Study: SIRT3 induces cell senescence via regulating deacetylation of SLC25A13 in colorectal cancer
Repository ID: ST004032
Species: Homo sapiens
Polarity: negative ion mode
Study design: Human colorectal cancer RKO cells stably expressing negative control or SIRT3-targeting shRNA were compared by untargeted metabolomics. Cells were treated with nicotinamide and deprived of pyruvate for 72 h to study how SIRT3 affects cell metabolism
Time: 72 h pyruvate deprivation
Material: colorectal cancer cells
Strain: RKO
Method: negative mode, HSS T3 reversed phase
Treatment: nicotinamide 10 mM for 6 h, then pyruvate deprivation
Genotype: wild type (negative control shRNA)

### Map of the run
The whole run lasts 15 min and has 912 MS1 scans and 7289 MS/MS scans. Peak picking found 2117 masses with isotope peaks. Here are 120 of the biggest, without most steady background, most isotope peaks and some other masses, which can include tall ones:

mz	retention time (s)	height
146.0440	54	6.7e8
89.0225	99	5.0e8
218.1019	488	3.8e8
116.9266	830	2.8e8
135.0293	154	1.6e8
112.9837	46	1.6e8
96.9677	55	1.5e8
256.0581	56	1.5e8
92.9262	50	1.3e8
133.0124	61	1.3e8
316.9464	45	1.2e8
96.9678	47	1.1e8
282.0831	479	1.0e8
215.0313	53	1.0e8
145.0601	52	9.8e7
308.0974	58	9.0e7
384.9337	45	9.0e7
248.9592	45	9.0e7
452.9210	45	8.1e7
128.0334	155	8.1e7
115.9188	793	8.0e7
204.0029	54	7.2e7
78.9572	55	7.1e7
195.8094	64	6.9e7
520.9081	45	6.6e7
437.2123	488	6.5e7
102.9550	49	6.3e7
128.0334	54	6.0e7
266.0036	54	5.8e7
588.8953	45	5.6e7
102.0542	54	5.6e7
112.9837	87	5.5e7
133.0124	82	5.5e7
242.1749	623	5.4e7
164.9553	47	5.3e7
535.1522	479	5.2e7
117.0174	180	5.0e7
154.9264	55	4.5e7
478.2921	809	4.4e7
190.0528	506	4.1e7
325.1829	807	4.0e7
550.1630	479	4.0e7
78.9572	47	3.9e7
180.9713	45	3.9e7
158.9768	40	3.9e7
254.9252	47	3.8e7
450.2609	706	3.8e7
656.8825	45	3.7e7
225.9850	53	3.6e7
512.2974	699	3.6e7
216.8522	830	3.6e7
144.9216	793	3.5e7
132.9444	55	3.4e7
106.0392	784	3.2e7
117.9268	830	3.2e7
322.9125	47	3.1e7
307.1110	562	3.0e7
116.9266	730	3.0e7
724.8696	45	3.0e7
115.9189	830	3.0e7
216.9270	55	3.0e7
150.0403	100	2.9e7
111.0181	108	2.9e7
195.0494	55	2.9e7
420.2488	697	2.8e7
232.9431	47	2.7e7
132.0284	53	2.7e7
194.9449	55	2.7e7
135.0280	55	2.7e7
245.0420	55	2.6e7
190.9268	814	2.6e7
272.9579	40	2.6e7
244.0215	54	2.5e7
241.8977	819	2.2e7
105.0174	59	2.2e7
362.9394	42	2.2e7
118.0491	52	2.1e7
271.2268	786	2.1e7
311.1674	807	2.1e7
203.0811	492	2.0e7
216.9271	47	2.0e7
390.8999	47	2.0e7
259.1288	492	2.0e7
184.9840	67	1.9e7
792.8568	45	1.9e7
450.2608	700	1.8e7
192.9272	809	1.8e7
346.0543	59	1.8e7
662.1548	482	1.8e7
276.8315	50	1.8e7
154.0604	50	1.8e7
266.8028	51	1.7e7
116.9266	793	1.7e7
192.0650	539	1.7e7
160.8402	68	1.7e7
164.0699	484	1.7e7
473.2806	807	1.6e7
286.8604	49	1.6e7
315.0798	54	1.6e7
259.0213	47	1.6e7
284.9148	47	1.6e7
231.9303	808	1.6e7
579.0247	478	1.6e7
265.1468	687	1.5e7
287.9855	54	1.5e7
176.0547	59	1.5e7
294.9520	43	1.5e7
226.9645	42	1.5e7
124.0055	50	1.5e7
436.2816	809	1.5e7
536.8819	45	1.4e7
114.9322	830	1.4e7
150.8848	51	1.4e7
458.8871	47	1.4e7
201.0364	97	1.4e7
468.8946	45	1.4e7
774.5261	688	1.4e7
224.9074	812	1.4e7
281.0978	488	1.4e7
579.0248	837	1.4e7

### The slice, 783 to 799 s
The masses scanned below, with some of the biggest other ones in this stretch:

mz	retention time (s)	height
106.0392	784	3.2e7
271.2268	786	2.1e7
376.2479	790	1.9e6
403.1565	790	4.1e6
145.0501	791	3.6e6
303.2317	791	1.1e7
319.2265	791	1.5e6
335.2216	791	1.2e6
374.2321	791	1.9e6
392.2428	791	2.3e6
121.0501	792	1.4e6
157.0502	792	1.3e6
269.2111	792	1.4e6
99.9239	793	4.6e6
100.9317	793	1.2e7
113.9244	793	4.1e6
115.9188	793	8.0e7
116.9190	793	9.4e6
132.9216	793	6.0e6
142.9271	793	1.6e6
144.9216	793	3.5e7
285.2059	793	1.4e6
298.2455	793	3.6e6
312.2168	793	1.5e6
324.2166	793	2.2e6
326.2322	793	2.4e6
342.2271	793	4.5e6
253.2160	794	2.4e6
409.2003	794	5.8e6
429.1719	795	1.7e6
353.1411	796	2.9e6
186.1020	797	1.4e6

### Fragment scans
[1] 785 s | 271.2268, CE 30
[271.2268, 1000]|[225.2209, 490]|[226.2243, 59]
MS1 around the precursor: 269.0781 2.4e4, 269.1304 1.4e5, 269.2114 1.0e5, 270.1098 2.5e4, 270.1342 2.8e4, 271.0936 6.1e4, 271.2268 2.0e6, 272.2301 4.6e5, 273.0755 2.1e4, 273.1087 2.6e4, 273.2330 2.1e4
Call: Composition C16H31O3-; not identified further. Confidence 1.00.
Annotated peaks: 225.2209: C15H29O- loss of CH2O2; 271.2268: C16H31O3- (precursor)

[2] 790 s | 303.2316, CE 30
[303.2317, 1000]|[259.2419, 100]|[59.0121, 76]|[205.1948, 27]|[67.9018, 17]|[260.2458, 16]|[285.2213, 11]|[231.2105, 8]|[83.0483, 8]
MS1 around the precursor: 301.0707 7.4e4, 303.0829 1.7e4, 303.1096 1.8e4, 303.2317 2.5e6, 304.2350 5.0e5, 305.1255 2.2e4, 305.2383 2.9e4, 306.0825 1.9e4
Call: C20H31O2-; most likely C20H32O2 as [M-H]-. No structure assigned. Confidence 0.96.
Annotated peaks: 205.1948: C15H25- loss of C5H6O2; 231.2105: C17H27- loss of C3H4O2; 259.2419: C19H31- loss of CO2; 285.2213: C20H29O- loss of H2O; 303.2317: C20H31O2- (precursor)

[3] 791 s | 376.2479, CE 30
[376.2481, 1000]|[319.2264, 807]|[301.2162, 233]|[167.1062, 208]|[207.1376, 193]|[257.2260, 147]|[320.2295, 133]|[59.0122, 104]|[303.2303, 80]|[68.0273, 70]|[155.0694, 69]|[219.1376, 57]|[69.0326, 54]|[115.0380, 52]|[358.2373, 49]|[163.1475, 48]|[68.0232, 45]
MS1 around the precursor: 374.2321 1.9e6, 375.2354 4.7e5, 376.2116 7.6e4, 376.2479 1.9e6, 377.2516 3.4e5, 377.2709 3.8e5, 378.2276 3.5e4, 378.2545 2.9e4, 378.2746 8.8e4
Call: Ion formula probably C22H34NO4-. Confidence 0.84.
Annotated peaks: 155.0694: C8H11O3-; 163.1475: C12H19-; 167.1062: C10H15O2-; 207.1376: C13H19O2-; 219.1376: C14H19O2-; 257.2260: C19H29-; 301.2162: C20H29O2- loss of C2H5NO2; 303.2303: C20H31O2- loss of C2H3NO2; 319.2264: C20H31O3- loss of C2H3NO; 358.2373: C22H32NO3- loss of H2O; 376.2481: C22H34NO4- (precursor)

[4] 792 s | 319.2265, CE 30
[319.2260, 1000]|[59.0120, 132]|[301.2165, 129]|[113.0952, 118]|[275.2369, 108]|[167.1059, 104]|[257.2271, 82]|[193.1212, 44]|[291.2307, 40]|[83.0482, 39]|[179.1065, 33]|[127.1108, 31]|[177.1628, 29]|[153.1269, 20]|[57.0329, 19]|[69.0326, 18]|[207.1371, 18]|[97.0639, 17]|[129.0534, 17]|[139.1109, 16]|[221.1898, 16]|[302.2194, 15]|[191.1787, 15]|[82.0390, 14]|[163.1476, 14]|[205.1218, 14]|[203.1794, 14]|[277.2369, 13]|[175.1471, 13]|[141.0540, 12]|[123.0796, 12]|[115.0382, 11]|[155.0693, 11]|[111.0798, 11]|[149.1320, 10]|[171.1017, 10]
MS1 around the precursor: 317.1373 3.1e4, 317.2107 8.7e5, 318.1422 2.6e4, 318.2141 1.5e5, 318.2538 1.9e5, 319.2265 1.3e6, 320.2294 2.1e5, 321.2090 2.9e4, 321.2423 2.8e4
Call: Appears at about the same time as scan 3, whose fragments include this mass, so it may be a piece formed before the scan. Without that clue: Composition C20H31O3-; not identified further.

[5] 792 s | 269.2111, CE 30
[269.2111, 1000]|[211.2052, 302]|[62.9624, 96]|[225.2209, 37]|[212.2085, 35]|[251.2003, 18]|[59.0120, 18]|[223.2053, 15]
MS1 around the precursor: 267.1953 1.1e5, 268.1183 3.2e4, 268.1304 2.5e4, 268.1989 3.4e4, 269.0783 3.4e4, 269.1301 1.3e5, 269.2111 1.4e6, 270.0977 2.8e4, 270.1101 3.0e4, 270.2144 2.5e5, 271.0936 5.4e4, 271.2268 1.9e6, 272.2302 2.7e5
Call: Tentatively 3-tridecyloxirane-2-carboxylic acid, CCCCCCCCCCCCCC1OC1C(=O)O or a related isomer (C16H30O3, [M-H]-). Confidence 0.59.
Annotated peaks: 211.2052: C14H27O- loss of C2H2O2; 223.2053: C15H27O- loss of CH2O2; 225.2209: C15H29O- loss of CO2; 251.2003: C16H27O2- loss of H2O; 269.2111: C16H29O3- (precursor)

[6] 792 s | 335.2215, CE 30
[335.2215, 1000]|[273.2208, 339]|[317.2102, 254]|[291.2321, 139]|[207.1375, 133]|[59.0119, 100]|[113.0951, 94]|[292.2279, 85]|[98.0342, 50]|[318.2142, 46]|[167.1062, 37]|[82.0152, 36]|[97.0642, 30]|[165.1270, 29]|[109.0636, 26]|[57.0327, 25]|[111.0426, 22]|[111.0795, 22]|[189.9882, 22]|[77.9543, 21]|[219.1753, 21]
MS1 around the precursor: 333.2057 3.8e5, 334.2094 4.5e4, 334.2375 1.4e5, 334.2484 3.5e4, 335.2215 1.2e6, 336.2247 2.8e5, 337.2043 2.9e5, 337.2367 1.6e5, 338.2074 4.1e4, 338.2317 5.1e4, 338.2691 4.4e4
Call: C20H31O4-; most likely C20H32O4 as [M-H]-. No structure assigned. Confidence 0.96.
Ranked candidates for C20H32O4 [M-H]-: PGB1, CCCCCC(O)C=CC1=C(CCCCCCC(=O)O)C(=O)CC1, p=14%; other, p=86%
Annotated peaks: 165.1270: C11H17O-; 167.1062: C10H15O2-; 207.1375: C13H19O2-; 273.2208: C19H29O- loss of CH2O3; 317.2102: C20H29O3- loss of H2O; 335.2215: C20H31O4- (precursor)

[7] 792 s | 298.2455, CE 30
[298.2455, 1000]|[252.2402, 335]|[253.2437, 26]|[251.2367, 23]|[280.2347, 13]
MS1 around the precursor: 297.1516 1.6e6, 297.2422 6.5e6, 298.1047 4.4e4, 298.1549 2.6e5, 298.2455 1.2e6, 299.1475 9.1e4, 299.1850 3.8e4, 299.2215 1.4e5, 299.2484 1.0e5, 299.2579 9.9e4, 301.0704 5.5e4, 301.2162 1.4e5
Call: Composition C18H33O3-; not identified further. The selected precursor is its M+1 isotope peak.

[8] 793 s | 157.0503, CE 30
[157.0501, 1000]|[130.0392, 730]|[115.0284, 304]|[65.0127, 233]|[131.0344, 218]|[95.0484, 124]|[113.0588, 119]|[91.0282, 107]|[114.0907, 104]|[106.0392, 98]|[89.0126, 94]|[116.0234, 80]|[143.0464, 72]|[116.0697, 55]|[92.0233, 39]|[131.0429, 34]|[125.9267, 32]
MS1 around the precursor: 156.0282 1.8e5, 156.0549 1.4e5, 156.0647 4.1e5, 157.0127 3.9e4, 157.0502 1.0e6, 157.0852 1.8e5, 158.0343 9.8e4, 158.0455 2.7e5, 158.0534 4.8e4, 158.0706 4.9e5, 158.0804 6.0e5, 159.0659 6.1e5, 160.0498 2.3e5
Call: Ion formula probably C7H9O4-. This spectrum alone may not be enough to confirm it.

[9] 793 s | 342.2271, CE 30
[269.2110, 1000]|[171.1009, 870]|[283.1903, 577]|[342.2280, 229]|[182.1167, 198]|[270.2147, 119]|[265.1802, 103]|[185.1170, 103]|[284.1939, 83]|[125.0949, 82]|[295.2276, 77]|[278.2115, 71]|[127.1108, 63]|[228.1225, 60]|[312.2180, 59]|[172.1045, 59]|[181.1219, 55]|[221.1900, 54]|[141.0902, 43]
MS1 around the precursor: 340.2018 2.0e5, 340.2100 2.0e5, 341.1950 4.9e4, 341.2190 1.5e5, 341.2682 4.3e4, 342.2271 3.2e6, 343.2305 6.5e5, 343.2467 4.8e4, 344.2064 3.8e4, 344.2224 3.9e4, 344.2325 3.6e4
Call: C18H32NO5-; most likely C18H33NO5 as [M-H]-. No structure assigned. Confidence 0.97. Likely class: Fatty Acyls.
Annotated peaks: 141.0902: C8H13O2-; 171.1009: C9H15O3-; 181.1219: C11H17O2-; 182.1167: C10H16NO2-; 185.1170: C10H17O3-; 221.1900: C15H25O-; 228.1225: C11H18NO4-; 269.2110: C16H29O3- loss of C2H3NO2; 278.2115: C17H28NO2- loss of CH2O2 + H2O; 283.1903: C16H27O4- loss of C2H5NO; 342.2280: C18H32NO5- (precursor)

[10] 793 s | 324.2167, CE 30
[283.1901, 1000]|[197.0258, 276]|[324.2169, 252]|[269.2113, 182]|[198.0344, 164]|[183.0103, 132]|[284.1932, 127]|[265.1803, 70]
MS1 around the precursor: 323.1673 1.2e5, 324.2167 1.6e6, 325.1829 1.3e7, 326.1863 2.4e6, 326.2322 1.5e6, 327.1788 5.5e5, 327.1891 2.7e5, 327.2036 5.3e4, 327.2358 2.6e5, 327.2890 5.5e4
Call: Composition C18H30NO4-; not identified further. Another ion of the same compound would help confirm this. Confidence 0.97.
Annotated peaks: 269.2113: C16H29O3- loss of C2HNO; 283.1901: C16H27O4- loss of C2H3N; 324.2169: C18H30NO4- (precursor)

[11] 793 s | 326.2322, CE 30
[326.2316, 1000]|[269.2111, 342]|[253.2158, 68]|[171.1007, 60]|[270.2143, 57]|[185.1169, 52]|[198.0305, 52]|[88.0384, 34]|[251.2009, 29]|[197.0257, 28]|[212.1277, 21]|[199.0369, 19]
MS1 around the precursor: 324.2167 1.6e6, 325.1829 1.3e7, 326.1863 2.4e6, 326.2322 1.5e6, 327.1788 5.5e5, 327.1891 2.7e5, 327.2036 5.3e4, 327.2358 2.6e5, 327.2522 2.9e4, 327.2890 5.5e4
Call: Ion formula probably C18H32NO4-. Confidence 0.69. The spectrum may be mixed.
Annotated peaks: 171.1007: C9H15O3-; 185.1169: C10H17O3-; 212.1277: C11H18NO3-; 253.2158: C16H29O2- loss of C2H3NO2; 269.2111: C16H29O3- loss of C2H3NO; 326.2316: C18H32NO4- (precursor)

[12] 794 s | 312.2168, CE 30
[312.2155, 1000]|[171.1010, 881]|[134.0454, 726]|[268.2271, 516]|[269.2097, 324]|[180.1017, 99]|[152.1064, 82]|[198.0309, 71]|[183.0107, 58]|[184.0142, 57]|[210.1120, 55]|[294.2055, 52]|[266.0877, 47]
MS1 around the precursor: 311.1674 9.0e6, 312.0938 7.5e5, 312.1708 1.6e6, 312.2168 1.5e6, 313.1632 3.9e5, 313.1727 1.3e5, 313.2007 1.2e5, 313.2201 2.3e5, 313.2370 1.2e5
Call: Ion formula probably C17H30NO4-. Confidence 0.74. The spectrum may be mixed.
Annotated peaks: 134.0454: C4H8NO4-; 152.1064: C9H14NO-; 171.1010: C9H15O3-; 180.1017: C10H14NO2-; 210.1120: C11H16NO3-; 268.2271: C16H30NO2- loss of CO2; 269.2097: C16H29O3- loss of HNCO; 294.2055: C17H28NO3- loss of H2O; 312.2155: C17H30NO4- (precursor)

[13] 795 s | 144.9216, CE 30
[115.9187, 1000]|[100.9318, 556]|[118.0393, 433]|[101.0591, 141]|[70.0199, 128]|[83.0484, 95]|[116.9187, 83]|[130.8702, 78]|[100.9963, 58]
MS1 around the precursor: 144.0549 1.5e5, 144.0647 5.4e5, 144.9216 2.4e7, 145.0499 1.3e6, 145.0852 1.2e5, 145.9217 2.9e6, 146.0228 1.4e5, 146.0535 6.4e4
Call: Likely inorganic or metal-containing ion. Confidence 0.80.

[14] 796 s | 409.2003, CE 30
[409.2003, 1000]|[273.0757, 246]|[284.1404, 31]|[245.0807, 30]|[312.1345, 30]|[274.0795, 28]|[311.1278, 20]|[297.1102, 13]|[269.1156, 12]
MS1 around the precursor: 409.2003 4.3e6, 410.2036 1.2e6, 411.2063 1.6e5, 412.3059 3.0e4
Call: C25H29O5-; most likely C25H30O5 as [M-H]-. No structure assigned. Confidence 0.98.
Ranked candidates for C25H30O5 [M-H]-: CC(C)=CCC1C(C)=CCC2(C)C(=O)c3c(c(C=O)c(O)c(O)c3C(C)C)C(=O)C12, p=14%; Heliocide H4, CC(C)=CCC1C(C)=CCC2C(=O)c3c(C=O)c(O)c(O)c(C(C)C)c3C(=O)C21C, p=9%; CC(C)=CCCC1=CCC2(C)C(=O)c3c(c(C=O)c(O)c(O)c3C(C)C)C(=O)C2C1, p=9%; CC(C)=CCCC1=CCC2C(=O)c3c(C=O)c(O)c(O)c(C(C)C)c3C(=O)C2(C)C1, p=9%; other, p=59%
Annotated peaks: 245.0807: C14H13O4-; 269.1156: C17H17O3-; 273.0757: C15H13O5-; 284.1404: C18H20O3-•; 297.1102: C18H17O4-; 312.1345: C19H20O4-•; 409.2003: C25H29O5- (precursor)

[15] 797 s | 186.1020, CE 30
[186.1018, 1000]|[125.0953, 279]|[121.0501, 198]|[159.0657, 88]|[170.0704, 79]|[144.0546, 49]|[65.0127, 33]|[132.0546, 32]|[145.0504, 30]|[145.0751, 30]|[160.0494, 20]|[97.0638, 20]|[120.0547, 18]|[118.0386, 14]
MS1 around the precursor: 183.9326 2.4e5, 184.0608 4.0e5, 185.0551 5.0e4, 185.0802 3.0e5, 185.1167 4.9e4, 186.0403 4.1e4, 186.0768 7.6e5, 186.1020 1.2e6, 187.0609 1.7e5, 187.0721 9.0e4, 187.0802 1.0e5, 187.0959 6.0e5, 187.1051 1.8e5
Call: Mass differences fit C3H6 to 144.0546.

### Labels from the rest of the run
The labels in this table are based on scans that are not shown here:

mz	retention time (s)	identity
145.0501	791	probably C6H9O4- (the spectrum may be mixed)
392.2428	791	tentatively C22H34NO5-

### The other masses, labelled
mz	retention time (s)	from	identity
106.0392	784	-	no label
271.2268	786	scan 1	C16H31O3-
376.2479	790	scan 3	tentatively C22H34NO4-
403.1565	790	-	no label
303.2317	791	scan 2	probably C20H32O2 [M-H]-
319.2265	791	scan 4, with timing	C20H31O3-, probably an in-source fragment of the molecule that gives 376.2479 (tentatively C22H34NO4-)
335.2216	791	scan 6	probably C20H32O4 [M-H]-
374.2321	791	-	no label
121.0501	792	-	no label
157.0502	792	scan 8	tentatively C7H9O4-
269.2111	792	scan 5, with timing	tentatively 3-tridecyloxirane-2-carboxylic acid or an isomer, C16H30O3 [M-H]-, though it may just be an in-source fragment of the molecule that gives 342.2271 (C18H33NO5)
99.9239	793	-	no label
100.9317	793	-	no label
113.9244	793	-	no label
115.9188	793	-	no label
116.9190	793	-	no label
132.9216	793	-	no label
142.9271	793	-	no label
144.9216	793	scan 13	probably an inorganic or metal-containing ion
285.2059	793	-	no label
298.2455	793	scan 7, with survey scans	probably an isotope peak of 297.2422
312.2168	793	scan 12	tentatively C17H30NO4- (the spectrum may be mixed)
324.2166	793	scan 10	probably C18H30NO4-
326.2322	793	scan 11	tentatively C18H32NO4- (the spectrum may be mixed)
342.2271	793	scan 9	probably C18H33NO5 [M-H]-
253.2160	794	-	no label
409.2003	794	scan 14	probably C25H30O5 [M-H]-
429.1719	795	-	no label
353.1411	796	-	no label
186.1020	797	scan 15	no label